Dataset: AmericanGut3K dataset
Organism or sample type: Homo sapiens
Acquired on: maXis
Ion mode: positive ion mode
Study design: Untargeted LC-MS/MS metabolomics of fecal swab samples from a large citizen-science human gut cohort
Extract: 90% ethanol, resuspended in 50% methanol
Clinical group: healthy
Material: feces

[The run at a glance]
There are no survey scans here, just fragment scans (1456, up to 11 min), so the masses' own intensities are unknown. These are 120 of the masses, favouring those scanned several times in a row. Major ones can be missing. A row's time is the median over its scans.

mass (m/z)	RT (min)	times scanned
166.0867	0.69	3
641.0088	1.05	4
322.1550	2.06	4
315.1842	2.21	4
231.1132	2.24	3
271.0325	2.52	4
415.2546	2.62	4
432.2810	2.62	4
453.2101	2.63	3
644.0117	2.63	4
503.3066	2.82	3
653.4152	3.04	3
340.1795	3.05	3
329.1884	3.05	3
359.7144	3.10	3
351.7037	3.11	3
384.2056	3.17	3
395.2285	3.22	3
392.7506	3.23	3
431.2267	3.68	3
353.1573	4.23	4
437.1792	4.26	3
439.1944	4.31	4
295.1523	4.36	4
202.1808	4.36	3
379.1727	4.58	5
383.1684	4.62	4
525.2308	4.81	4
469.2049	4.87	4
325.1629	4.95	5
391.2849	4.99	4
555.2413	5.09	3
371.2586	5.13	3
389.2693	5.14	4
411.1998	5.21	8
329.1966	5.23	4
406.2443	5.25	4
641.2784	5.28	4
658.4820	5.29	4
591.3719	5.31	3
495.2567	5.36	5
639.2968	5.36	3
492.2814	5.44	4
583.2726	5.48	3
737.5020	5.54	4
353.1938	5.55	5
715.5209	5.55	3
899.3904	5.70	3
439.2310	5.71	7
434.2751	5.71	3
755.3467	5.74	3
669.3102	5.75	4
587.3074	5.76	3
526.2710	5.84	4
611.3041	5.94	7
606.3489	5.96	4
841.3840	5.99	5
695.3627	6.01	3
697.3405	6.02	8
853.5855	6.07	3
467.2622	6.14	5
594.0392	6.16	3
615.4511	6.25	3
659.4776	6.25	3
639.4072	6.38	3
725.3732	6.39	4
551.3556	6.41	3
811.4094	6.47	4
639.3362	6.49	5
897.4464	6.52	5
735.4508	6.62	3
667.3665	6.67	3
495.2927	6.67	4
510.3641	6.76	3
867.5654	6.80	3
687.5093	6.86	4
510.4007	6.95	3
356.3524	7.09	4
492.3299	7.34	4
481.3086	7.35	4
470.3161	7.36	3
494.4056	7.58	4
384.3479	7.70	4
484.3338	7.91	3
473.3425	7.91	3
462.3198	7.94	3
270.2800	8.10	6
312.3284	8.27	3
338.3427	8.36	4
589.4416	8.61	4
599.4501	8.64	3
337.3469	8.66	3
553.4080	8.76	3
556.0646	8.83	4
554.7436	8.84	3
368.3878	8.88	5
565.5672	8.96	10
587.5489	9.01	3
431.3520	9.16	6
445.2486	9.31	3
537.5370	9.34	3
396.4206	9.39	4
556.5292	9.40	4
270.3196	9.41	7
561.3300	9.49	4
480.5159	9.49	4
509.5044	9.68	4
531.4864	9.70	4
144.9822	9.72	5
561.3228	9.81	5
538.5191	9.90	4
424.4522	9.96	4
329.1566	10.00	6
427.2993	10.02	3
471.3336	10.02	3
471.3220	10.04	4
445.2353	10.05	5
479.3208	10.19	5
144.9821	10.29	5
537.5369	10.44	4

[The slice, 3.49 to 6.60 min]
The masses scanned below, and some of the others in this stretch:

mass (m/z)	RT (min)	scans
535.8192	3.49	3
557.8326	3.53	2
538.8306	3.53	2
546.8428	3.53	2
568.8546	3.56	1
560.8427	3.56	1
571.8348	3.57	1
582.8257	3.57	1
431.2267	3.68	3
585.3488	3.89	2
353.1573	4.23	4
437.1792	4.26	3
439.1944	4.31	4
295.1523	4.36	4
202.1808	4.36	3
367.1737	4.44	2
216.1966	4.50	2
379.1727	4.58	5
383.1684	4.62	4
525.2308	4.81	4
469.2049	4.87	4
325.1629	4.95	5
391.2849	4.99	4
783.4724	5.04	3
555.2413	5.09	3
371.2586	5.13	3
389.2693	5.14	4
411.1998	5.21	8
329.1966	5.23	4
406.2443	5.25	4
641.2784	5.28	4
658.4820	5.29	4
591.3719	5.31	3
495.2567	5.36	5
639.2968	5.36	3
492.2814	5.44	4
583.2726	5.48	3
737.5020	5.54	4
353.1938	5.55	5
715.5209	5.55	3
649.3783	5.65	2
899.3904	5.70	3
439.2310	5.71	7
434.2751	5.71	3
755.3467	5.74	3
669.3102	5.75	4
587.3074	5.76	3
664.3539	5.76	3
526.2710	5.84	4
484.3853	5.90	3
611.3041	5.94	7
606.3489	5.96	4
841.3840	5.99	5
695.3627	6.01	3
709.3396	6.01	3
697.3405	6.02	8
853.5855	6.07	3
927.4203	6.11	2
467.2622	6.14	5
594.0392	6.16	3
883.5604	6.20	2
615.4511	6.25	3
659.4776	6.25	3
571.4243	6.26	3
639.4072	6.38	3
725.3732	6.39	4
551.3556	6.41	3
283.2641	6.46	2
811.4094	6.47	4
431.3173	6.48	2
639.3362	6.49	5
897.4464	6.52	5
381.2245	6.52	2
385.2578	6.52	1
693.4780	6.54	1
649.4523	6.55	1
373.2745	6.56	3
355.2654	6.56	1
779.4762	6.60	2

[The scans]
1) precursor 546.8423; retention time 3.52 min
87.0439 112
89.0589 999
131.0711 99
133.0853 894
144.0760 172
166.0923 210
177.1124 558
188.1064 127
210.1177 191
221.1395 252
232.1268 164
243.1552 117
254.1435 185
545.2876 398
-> Small ions: 144.0760 C5H10N3O2+, 89.0589 C4H9O2+, 87.0439 C4H7O2+. No confident formula. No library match.

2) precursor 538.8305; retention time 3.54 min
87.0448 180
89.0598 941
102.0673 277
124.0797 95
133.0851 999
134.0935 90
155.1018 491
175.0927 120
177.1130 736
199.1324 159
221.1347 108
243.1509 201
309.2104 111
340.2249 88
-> Small ions: 89.0598 C4H9O2+, 87.0448 C4H7O2+. No confident formula. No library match.

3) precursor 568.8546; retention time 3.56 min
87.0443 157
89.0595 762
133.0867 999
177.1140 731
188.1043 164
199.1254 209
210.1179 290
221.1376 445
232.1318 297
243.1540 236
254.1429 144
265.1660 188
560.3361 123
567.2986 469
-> Small ions: 133.0867 C6H13O3+, 89.0595 C4H9O2+, 87.0443 C4H7O2+. No confident formula. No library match.

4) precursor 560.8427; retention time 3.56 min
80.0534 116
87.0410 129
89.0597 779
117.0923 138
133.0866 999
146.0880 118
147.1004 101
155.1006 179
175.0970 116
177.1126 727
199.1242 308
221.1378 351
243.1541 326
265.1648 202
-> Small ions: 133.0866 C6H13O3+, 89.0597 C4H9O2+. No confident formula. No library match.

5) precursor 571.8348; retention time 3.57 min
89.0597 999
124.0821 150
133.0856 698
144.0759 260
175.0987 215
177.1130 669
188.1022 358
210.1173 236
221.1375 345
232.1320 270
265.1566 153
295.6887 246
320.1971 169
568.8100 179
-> Small ions: 144.0759 C5H10N3O2+, 89.0597 C4H9O2+. No confident formula. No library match.

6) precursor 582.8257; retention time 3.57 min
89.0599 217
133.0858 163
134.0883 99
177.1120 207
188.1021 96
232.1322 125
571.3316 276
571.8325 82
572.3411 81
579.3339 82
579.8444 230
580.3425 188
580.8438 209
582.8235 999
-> Small ions: 89.0599 C4H9O2+. No confident formula. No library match.

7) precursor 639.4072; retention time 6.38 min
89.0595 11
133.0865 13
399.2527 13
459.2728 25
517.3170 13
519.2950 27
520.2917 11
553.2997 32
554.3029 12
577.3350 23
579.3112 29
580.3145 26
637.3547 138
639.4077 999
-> Tentative composition C33H60NaO10+. A better scan would help confirm this.

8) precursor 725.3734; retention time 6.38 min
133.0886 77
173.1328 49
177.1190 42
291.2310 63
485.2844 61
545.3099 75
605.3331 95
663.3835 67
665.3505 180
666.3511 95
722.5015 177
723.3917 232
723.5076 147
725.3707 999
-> Tentative composition C35H58NaO14+. A better scan would help confirm this.

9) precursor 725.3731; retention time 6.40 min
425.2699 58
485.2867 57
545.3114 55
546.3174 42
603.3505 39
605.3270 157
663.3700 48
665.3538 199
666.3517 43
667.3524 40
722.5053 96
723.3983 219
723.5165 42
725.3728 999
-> Tentative composition C35H58NaO14+. A better scan would help confirm this.
Peak assignments: 725.3728: C35H58NaO14+ (precursor); 665.3538: C35H53O12+; 663.3700: C34H56NaO11+ (CH2O3 lost); 546.3174: C29H47NaO8+•; 485.2867: C27H42NaO6+

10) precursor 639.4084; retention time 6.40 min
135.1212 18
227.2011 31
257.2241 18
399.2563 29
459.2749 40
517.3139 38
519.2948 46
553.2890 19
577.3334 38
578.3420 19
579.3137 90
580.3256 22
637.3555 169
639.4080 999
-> Tentative composition C33H60NaO10+. A better scan would help confirm this.

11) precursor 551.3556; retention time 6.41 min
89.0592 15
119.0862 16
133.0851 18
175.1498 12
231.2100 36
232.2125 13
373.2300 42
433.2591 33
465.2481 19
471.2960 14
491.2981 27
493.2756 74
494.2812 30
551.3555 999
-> Tentative composition C29H52NaO8+. Another ion of the same compound would help confirm this.
Peak assignments: 551.3555: C29H52NaO8+ (precursor); 493.2756: C25H42NaO8+ (C4H10 lost); 491.2981: C26H44NaO7+ (C3H8O lost); 471.2960: C25H43O8+ (C4H9Na lost); 231.2100: C17H27+; 119.0862: C9H11+

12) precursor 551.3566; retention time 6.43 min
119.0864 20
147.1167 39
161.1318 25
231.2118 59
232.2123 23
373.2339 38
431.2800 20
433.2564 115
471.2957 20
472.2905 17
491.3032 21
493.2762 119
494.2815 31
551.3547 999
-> Tentative composition C31H51O8+. A better scan would help confirm this.
Peak assignments: 551.3547: C31H51O8+ (precursor); 493.2762: C27H41O8+ (C4H10 lost); 471.2957: C25H43O8+ (C6H8 lost); 433.2564: C25H37O6+; 431.2800: C26H39O5+; 161.1318: C12H17+; 147.1167: C11H15+

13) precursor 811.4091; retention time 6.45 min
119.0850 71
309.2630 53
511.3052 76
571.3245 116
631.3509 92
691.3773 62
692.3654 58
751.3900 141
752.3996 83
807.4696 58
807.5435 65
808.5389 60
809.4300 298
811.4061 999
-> Tentative composition C39H64NaO16+. A better scan would help confirm this.

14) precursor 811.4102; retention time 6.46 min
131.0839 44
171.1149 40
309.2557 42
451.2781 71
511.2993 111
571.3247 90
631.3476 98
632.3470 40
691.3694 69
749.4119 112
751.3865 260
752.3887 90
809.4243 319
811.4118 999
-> Tentative composition C41H63O16+. A better scan would help confirm this.

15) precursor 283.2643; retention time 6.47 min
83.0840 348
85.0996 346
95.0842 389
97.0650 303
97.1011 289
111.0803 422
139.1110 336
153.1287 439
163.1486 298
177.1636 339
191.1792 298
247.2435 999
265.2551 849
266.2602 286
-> The ion is C18H35O2+. A better scan would help confirm this.

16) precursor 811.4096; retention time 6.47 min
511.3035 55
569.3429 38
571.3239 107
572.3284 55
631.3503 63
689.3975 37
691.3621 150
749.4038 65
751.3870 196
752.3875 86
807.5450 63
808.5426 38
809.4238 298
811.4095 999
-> Tentative composition C39H64NaO16+. A better scan would help confirm this.
Peak assignments: 811.4095: C39H64NaO16+ (precursor); 751.3870: C37H60NaO14+ (C2H4O2 lost); 749.4038: C38H62NaO13+ (CH2O3 lost); 691.3621: C35H56NaO12+; 689.3975: C31H61O16+; 631.3503: C28H55O15+; 572.3284: C31H49NaO8+•; 571.3239: C31H48NaO8+; 569.3429: C32H50NaO7+; 511.3035: C29H44NaO6+

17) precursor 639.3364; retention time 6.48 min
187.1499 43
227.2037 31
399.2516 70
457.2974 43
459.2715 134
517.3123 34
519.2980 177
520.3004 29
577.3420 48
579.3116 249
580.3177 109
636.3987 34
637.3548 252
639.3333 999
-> Tentative composition C31H52NaO12+. A better scan would help confirm this.
Peak assignments: 639.3333: C31H52NaO12+ (precursor); 579.3116: C29H48NaO10+ (C2H4O2 lost); 459.2715: C25H40NaO6+; 457.2974: C21H45O10+; 399.2516: C23H36NaO4+

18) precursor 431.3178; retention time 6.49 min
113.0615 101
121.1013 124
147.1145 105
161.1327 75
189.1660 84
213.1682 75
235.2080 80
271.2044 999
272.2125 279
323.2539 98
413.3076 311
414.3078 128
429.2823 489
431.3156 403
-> The ion is C27H43O4+. A better scan would help confirm this.
Peak assignments: 431.3156: C27H43O4+ (precursor); 272.2125: C19H28O+•; 271.2044: C19H27O+; 161.1327: C12H17+; 121.1013: C9H13+

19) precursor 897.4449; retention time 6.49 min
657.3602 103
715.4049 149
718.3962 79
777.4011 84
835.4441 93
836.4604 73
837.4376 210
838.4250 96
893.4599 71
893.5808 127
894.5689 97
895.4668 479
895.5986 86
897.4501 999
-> Tentative composition C43H70NaO18+. A better scan would help confirm this.

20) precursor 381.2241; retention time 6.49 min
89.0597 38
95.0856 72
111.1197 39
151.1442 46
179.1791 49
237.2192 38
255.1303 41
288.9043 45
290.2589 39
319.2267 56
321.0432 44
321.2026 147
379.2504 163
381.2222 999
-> The ion is C19H34NaO6+. A better scan would help confirm this.

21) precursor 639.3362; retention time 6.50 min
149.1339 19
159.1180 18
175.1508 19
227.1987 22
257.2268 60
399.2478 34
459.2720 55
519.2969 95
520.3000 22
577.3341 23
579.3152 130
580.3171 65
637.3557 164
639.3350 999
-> Tentative composition C31H52NaO12+. A better scan would help confirm this.
Peak assignments: 639.3350: C31H52NaO12+ (precursor); 577.3341: C30H50NaO9+ (CH2O3 lost); 519.2969: C29H43O8+; 459.2720: C25H40NaO6+; 399.2478: C23H36NaO4+; 257.2268: C19H29+; 227.1987: C14H27O2+

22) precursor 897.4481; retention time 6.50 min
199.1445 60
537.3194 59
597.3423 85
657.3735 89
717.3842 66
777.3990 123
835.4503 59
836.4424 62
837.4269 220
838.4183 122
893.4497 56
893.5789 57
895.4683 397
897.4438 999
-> Tentative composition C43H70NaO18+. A better scan would help confirm this.

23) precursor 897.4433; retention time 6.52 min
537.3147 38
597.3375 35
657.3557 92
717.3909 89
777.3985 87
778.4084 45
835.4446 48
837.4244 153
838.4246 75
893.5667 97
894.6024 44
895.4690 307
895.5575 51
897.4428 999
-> Tentative composition C43H70NaO18+. A better scan would help confirm this.
Peak assignments: 897.4428: C43H70NaO18+ (precursor); 835.4446: C42H68NaO15+ (CH2O3 lost); 777.3985: C39H62NaO14+; 657.3557: C35H54NaO10+; 597.3375: C33H50NaO8+; 537.3147: C31H46NaO6+

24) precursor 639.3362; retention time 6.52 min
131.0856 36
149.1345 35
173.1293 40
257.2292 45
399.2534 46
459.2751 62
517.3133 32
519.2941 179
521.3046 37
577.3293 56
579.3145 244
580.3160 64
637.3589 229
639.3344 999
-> Tentative composition C31H52NaO12+. A better scan would help confirm this.
Peak assignments: 639.3344: C31H52NaO12+ (precursor); 521.3046: C27H46NaO8+; 131.0856: C10H11+

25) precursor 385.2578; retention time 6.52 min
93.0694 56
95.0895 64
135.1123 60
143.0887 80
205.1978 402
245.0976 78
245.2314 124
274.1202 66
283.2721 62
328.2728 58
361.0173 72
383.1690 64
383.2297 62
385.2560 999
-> Small ions: 135.1123 C5H15N2O2+, 93.0694 C7H9+. No confident formula. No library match.

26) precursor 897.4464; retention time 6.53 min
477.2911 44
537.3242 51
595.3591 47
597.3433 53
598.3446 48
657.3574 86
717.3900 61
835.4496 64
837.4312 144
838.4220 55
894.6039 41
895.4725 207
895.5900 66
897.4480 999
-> Tentative composition C43H70NaO18+. A better scan would help confirm this.

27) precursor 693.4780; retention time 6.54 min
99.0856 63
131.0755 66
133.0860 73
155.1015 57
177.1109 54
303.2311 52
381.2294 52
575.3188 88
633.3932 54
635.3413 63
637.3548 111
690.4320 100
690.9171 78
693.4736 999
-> Tentative composition C36H69O12+. A better scan would help confirm this.

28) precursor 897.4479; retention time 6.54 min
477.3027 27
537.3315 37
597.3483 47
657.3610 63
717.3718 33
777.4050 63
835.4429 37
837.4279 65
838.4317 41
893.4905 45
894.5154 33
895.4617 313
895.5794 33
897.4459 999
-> Tentative composition C43H70NaO18+. A better scan would help confirm this.

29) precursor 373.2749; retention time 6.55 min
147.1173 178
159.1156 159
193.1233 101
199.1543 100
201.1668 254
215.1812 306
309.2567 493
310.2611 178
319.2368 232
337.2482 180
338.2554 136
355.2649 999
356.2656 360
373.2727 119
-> The ion is C24H37O3+. A better scan would help confirm this.

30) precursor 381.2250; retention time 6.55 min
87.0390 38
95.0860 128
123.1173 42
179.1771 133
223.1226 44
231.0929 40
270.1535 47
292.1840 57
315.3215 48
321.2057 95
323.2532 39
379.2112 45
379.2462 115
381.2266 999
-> Tentative composition C19H34NaO6+. A better scan would help confirm this.

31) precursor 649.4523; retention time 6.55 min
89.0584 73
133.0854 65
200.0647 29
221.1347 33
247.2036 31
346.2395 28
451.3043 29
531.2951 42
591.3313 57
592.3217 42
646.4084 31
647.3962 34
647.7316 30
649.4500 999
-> Tentative composition C32H66NaO11+. A better scan would help confirm this.

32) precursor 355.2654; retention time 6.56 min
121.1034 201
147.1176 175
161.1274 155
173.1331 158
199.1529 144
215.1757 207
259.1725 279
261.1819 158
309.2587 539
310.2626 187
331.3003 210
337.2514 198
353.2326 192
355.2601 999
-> Tentative composition C24H35O2+. A better scan would help confirm this.

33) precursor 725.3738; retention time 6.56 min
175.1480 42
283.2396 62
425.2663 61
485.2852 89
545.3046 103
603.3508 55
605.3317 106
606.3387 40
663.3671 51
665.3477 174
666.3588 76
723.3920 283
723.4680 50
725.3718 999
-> Tentative composition C35H58NaO14+. A better scan would help confirm this.
Peak assignments: 725.3718: C35H58NaO14+ (precursor); 665.3477: C33H54NaO12+ (C2H4O2 lost); 663.3671: C34H56NaO11+ (CH2O3 lost); 545.3046: C29H46NaO8+; 485.2852: C27H42NaO6+; 425.2663: C25H38NaO4+; 175.1480: C13H19+

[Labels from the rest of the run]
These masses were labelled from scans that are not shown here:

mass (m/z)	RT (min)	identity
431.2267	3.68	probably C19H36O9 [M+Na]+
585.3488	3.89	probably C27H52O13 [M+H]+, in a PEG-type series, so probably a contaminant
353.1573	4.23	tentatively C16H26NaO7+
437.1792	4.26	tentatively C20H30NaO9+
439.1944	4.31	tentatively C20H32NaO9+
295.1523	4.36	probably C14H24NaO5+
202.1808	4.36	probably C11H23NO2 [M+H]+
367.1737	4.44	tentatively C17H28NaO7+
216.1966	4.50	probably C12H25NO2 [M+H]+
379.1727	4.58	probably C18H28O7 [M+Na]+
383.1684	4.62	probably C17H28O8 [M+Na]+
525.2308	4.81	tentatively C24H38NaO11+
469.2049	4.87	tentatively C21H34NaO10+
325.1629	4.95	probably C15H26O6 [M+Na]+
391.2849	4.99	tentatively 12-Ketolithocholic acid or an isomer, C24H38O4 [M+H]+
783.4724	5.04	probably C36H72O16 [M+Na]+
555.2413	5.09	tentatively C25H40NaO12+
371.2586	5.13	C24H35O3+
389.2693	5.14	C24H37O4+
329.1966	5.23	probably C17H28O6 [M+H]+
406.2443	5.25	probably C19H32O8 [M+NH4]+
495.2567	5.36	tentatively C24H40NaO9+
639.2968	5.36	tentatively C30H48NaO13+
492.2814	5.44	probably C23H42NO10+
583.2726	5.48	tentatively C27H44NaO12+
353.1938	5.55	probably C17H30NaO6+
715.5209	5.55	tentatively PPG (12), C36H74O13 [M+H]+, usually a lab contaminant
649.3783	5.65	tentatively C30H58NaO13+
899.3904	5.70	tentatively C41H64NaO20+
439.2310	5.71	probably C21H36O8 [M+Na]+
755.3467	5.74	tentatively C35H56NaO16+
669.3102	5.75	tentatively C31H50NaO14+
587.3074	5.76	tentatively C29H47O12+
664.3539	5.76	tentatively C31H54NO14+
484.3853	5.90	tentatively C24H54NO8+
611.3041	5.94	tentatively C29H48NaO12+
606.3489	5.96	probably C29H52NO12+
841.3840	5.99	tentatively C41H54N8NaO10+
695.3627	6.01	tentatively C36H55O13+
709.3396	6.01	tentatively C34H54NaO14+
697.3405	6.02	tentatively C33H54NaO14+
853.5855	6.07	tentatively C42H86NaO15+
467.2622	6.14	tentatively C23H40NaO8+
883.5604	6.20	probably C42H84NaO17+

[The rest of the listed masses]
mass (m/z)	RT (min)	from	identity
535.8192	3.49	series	probably an ethoxylated polymer, in a series with steps of C2H4O
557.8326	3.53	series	probably an ethoxylated polymer, in a series with steps of C2H4O
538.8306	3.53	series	probably an ethoxylated polymer, in a series with steps of C2H4O
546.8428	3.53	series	probably an ethoxylated polymer, in a series with steps of C2H4O
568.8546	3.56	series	probably an ethoxylated polymer, in a series with steps of C2H4O
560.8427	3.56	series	probably an ethoxylated polymer, in a series with steps of C2H4O
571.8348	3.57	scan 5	unassigned
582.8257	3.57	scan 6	unassigned
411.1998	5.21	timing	probably [M+Na]+ of the molecule that gives 406.2443 (C19H32O8)
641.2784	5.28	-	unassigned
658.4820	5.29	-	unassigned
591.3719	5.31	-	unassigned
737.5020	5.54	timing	probably [M+Na]+ of the molecule that gives 715.5209 (tentatively PPG (12)), usually a lab contaminant
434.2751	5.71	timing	probably [M+NH4]+ of the molecule that gives 439.2310 (C21H36O8)
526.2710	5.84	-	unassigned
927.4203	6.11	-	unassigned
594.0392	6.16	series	probably an ethoxylated polymer, in a series with steps of C2H4O
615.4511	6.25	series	probably an ethoxylated polymer, in a series with steps of C2H4O
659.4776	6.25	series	probably an ethoxylated polymer, in a series with steps of C2H4O
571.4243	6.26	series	probably an ethoxylated polymer, in a series with steps of C2H4O
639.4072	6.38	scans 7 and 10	tentatively C33H60NaO10+
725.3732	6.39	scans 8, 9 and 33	tentatively C35H58NaO14+
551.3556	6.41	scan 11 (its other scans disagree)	tentatively C29H52NaO8+
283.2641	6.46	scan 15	probably C18H35O2+
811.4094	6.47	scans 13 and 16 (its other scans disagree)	tentatively C39H64NaO16+
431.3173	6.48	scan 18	probably C27H43O4+
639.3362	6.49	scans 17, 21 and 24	tentatively C31H52NaO12+
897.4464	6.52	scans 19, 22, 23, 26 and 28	tentatively C43H70NaO18+
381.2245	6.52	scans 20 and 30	probably C19H34NaO6+
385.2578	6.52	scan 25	unassigned
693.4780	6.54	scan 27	tentatively C36H69O12+
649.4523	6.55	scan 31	tentatively C32H66NaO11+
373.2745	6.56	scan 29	probably C24H37O3+
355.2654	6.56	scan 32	tentatively C24H35O2+
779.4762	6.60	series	probably an ethoxylated polymer, in a series with steps of C2H4O

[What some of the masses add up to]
- At 5.25 min, 2 masses probably come from one molecule, C19H32O8: 406.2443 [M+NH4]+ and 411.1998 [M+Na]+.
- At 5.55 min, 2 masses probably come from one molecule, tentatively PPG (12) (C36H74O13), usually a lab contaminant: 715.5209 [M+H]+ and 737.5020 [M+Na]+.
- At 5.71 min, 2 masses probably come from one molecule, C21H36O8: 439.2310 [M+Na]+ and 434.2751 [M+NH4]+.